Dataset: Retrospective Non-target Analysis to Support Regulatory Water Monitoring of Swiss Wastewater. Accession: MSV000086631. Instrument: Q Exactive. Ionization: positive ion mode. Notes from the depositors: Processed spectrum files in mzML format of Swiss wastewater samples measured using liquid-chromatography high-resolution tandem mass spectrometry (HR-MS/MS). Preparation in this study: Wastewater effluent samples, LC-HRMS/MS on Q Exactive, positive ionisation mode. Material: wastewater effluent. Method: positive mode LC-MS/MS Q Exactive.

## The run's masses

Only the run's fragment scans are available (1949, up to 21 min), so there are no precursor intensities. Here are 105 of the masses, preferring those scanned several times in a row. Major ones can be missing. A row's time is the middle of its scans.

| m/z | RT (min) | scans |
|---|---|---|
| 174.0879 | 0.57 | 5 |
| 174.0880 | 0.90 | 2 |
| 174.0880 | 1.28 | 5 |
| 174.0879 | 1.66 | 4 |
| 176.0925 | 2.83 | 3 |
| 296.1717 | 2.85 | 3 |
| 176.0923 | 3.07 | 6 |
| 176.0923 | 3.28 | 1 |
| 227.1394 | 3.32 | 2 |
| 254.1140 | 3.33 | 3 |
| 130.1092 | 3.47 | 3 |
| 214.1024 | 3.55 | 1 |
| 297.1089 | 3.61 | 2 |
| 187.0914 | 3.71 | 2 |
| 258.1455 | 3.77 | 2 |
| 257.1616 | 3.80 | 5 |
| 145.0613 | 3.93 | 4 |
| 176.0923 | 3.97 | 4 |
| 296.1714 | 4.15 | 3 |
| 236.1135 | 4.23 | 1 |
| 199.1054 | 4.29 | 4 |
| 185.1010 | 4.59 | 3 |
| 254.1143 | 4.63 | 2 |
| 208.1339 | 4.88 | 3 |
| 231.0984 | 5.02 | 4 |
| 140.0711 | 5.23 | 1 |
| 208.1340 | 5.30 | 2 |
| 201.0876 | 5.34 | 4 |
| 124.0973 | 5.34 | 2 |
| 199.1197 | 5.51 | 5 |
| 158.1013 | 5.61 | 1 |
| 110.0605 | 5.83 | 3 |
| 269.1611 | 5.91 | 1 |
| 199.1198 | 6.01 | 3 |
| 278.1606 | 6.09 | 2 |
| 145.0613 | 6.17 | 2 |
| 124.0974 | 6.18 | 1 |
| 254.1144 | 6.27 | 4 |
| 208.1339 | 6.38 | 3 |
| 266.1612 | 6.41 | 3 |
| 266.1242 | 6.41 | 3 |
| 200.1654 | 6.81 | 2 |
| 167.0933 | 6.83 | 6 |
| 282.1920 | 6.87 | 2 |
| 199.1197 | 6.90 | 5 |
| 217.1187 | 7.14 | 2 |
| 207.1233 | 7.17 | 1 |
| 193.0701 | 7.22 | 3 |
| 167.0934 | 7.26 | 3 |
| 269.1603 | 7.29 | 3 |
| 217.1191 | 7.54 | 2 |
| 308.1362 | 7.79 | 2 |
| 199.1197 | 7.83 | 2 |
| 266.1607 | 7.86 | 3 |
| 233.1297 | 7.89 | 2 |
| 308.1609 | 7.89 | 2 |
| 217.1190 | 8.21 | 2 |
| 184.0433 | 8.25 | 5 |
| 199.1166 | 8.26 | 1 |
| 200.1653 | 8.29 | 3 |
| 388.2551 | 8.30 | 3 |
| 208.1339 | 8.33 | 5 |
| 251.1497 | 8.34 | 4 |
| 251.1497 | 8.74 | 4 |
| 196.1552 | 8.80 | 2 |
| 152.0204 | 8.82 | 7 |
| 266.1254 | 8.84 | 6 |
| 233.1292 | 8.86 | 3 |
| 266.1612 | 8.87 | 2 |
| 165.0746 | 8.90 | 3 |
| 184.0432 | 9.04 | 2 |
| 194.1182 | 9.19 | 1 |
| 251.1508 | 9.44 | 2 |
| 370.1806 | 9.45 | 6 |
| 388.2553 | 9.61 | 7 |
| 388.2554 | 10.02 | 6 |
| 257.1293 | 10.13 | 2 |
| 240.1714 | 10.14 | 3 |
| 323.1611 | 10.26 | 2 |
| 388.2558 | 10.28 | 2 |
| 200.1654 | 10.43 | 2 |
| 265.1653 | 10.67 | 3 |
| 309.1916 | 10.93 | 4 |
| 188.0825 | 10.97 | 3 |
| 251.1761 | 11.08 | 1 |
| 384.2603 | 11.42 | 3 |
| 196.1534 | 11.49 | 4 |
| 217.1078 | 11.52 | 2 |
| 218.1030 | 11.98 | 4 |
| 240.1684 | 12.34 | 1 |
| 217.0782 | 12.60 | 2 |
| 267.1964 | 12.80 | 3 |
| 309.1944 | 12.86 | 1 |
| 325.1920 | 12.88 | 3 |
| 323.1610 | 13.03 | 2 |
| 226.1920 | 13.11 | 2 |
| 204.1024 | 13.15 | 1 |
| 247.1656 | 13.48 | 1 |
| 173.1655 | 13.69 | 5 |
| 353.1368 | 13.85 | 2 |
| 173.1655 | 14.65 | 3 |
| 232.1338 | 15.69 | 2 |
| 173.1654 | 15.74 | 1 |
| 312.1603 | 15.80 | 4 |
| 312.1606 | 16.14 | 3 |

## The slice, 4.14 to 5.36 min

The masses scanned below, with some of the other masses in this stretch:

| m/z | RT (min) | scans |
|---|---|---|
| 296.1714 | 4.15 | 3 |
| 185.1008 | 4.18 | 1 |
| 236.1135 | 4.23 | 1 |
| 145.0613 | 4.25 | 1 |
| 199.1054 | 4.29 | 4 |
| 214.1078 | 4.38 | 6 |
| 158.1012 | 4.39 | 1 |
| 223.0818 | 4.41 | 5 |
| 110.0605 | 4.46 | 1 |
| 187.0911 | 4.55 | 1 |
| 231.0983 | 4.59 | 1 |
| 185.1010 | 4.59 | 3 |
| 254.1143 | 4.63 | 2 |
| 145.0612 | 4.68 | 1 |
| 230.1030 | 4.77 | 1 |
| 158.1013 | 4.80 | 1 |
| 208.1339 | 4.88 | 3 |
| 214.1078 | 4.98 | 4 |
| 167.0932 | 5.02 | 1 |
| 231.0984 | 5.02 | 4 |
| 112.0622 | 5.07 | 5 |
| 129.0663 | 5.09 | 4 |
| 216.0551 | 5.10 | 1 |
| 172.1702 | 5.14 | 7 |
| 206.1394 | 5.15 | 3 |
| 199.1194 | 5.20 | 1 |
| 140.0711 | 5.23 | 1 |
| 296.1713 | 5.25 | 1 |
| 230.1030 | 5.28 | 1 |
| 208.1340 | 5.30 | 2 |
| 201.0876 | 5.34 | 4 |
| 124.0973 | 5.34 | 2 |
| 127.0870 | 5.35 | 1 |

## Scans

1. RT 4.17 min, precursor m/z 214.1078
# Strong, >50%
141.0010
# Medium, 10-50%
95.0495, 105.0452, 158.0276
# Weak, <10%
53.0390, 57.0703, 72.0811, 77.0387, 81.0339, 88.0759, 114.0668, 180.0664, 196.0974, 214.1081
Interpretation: Ion formula probably C10H16NO4+. This spectrum alone may not be enough to confirm it. Some main peaks are unassigned, so the spectrum may be mixed.

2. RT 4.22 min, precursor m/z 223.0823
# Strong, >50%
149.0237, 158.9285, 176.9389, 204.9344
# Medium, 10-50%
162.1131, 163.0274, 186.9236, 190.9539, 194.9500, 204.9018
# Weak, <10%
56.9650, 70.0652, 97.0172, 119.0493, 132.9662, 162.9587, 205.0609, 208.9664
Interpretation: Likely inorganic or metal-containing ion.

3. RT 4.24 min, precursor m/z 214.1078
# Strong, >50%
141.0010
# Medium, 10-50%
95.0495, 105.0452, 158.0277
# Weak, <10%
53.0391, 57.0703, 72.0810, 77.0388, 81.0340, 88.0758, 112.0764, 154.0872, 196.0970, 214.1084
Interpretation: Ion formula probably C10H16NO4+. This spectrum alone may not be enough to confirm it. Some main peaks are unassigned, so the spectrum may be mixed.

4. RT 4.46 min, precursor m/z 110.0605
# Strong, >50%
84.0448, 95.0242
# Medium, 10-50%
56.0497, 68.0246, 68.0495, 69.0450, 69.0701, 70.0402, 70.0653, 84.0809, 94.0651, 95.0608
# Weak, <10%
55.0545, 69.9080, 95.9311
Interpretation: Ion formula probably C6H8NO+.

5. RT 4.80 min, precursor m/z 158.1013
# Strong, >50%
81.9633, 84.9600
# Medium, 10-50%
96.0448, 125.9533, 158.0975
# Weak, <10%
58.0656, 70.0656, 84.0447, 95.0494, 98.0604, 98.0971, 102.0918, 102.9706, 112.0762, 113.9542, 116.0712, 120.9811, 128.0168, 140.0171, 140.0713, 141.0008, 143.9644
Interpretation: Not annotated.

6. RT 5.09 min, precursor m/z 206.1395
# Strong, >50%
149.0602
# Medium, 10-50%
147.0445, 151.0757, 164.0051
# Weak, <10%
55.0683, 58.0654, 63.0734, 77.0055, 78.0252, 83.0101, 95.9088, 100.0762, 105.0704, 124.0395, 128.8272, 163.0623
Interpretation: Ion formula C9H20NO4+; adduct and structure open. A better scan would help confirm this. Some main peaks are unassigned, so the spectrum may be mixed.

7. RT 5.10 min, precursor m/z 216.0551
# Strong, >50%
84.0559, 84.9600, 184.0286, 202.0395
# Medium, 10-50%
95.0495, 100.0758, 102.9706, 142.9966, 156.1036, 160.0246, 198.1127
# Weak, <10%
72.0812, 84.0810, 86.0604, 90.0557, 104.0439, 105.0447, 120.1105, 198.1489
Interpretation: Neutral losses: CH4O to 184.0286. By mass alone: 105.0447 C6H5N2+, 100.0758 C5H10NO+, 95.0495 C6H7O+, 86.0604 C4H8NO+, 84.0810 C5H10N+, 84.0559 C3H6N3+, 72.0812 C4H10N+.

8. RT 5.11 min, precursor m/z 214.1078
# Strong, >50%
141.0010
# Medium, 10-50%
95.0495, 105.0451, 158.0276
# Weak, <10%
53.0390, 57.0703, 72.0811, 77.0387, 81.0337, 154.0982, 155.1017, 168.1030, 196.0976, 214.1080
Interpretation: Ion formula probably C10H16NO4+. This spectrum alone may not be enough to confirm it. Some main peaks are unassigned, so the spectrum may be mixed.

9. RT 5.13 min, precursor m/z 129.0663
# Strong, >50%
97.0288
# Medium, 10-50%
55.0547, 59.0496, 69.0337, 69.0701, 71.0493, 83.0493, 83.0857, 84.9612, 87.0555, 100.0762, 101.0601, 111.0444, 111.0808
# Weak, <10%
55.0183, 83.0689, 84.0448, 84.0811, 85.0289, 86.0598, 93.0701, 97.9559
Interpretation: Ion formula C5H9N2O2+; adduct and structure open.

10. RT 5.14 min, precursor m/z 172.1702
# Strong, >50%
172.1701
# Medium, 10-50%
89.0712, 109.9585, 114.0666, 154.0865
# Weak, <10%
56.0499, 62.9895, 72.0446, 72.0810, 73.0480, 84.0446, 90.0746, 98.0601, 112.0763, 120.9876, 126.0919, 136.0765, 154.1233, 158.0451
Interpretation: Ion formula probably C10H22NO+. A better scan would help confirm this.

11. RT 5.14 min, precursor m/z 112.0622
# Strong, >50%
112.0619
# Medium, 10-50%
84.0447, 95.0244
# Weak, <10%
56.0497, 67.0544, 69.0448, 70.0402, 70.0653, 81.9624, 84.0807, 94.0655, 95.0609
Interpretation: Ion formula C3H6N5+; adduct and structure open.

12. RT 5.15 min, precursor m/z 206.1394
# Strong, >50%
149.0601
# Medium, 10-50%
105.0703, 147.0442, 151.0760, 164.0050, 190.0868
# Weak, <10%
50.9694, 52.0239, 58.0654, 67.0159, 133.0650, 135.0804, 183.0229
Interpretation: Ion formula C9H20NO4+; adduct and structure open. A better scan would help confirm this. Some main peaks are unassigned, so the spectrum may be mixed.

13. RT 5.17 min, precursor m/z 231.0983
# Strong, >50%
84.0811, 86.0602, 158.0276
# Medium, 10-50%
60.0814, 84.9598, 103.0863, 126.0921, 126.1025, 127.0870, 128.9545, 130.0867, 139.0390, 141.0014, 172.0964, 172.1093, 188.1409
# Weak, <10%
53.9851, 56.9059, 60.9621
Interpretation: Ion formula C9H15N2O5+; adduct and structure open. A better scan would help confirm this.
Peak formulas, by exact mass:
- 60.0814 = C3H10N+
- 84.0811 = C5H10N+
- 86.0602 = C4H8NO+
- 103.0863 = C4H11N2O+
- 126.0921 = C7H12NO+
- 127.0870 = C6H11N2O+
- 130.0867 = C6H12NO2+
- 139.0390 = C7H7O3+ (C2H8N2O2 lost)
- 172.0964 = C8H14NO3+ (CHNO2 lost)

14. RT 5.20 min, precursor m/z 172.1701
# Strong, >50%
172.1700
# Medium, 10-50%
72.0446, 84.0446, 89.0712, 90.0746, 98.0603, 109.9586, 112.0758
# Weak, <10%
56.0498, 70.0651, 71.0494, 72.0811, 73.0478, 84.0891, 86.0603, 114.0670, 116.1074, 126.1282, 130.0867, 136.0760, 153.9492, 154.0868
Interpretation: Ion formula probably C10H22NO+.

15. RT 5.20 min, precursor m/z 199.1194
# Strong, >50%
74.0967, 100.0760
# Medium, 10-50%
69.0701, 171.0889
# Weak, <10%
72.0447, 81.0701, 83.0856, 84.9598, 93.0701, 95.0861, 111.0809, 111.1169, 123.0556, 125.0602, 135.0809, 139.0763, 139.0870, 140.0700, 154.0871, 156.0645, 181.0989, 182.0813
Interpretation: C8H15N4O2+; most likely C8H14N4O2 as [M+H]+. No structure assigned.
Peak formulas, by exact mass:
- 69.0701 = C5H9+
- 74.0967 = C4H12N+
- 83.0856 = C6H11+
- 100.0760 = C5H10NO+ (C3H5N3O lost)
- 123.0556 = C6H7N2O+ (C2H8N2O lost)
- 171.0889 = C6H11N4O2+ (C2H4 lost)

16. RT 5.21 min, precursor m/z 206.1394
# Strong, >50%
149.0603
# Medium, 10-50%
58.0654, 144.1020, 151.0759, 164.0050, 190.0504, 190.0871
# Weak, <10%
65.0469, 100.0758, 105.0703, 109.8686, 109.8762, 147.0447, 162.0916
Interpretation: Ion formula probably C9H20NO4+. Some main peaks are unassigned, so the spectrum may be mixed.

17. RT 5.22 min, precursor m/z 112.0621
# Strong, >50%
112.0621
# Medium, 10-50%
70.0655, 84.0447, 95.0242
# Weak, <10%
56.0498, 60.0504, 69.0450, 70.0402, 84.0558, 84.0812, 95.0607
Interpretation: Ion formula C3H6N5+; adduct and structure open.

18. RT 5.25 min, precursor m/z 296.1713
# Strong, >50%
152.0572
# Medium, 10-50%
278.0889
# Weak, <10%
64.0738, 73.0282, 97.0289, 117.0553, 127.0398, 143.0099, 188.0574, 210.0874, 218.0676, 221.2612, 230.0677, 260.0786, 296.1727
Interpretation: Ion formula probably C12H26NO7+. A better scan would help confirm this. Some main peaks are unassigned, so the spectrum may be mixed.

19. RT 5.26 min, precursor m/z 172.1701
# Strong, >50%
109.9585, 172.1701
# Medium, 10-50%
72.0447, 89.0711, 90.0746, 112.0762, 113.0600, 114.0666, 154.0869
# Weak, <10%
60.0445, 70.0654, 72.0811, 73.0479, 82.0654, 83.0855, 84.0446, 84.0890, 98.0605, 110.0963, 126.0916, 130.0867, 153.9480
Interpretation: Ion formula probably C10H22NO+. A better scan would help confirm this.

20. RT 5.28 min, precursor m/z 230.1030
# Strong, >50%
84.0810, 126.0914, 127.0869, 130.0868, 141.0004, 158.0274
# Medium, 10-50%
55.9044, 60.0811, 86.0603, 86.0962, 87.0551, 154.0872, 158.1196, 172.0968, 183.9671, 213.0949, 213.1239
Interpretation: Ion formula probably C10H16NO5+.
Peak formulas, by exact mass:
- 60.0811 = C3H10N+
- 84.0810 = C5H10N+
- 86.0603 = C4H8NO+
- 86.0962 = C5H12N+
- 126.0914 = C7H12NO+
- 130.0868 = C6H12NO2+
- 154.0872 = C8H12NO2+ (C2H4O3 lost)
- 172.0968 = C8H14NO3+ (C2H2O2 lost)

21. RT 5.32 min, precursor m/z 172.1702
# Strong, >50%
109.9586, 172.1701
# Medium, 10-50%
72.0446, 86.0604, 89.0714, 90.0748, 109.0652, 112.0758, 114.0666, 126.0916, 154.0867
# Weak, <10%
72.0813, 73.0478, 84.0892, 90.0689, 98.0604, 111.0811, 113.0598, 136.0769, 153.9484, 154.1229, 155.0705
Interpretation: Ion formula probably C10H22NO+. A better scan would help confirm this.

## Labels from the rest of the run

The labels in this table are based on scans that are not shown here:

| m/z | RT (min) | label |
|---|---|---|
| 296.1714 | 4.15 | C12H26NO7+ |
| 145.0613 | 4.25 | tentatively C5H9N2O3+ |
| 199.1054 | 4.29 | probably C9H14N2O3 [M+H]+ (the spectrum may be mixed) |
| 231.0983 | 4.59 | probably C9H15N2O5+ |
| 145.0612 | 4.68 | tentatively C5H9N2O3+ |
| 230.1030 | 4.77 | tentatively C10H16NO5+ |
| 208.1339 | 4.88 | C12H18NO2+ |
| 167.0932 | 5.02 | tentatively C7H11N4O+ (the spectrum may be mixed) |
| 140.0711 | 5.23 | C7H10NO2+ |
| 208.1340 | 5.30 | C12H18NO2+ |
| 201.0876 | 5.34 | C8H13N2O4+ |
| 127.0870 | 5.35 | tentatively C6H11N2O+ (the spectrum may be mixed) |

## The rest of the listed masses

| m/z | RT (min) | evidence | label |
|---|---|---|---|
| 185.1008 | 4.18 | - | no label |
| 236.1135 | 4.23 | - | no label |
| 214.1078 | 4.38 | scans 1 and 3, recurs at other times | tentatively C10H16NO4+ (the spectrum may be mixed) (perhaps background, or a peak's tail) |
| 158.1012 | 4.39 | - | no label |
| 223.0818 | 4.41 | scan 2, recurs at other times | probably an inorganic or metal-containing ion (perhaps background, or a peak's tail) |
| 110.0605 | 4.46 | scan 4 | tentatively C6H8NO+ |
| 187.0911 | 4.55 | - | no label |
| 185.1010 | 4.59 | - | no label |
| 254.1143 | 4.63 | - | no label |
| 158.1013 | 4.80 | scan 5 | no label |
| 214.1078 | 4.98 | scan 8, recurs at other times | tentatively C10H16NO4+ (the spectrum may be mixed) (perhaps background, or a peak's tail) |
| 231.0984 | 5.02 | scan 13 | probably C9H15N2O5+ |
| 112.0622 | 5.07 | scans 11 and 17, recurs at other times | probably C3H6N5+ (perhaps background, or a peak's tail) |
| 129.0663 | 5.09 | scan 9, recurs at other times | probably C5H9N2O2+ (perhaps background, or a peak's tail) |
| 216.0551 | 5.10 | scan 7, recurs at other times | no label (perhaps background, or a peak's tail) |
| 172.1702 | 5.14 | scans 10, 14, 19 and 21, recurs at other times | tentatively C10H22NO+ (perhaps background, or a peak's tail) |
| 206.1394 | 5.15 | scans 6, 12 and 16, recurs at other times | probably C9H20NO4+ (the spectrum may be mixed) (perhaps background, or a peak's tail) |
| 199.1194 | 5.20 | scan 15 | probably C8H14N4O2 [M+H]+ |
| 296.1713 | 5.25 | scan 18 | tentatively C12H26NO7+ (the spectrum may be mixed) |
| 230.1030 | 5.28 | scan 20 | tentatively C10H16NO5+ |
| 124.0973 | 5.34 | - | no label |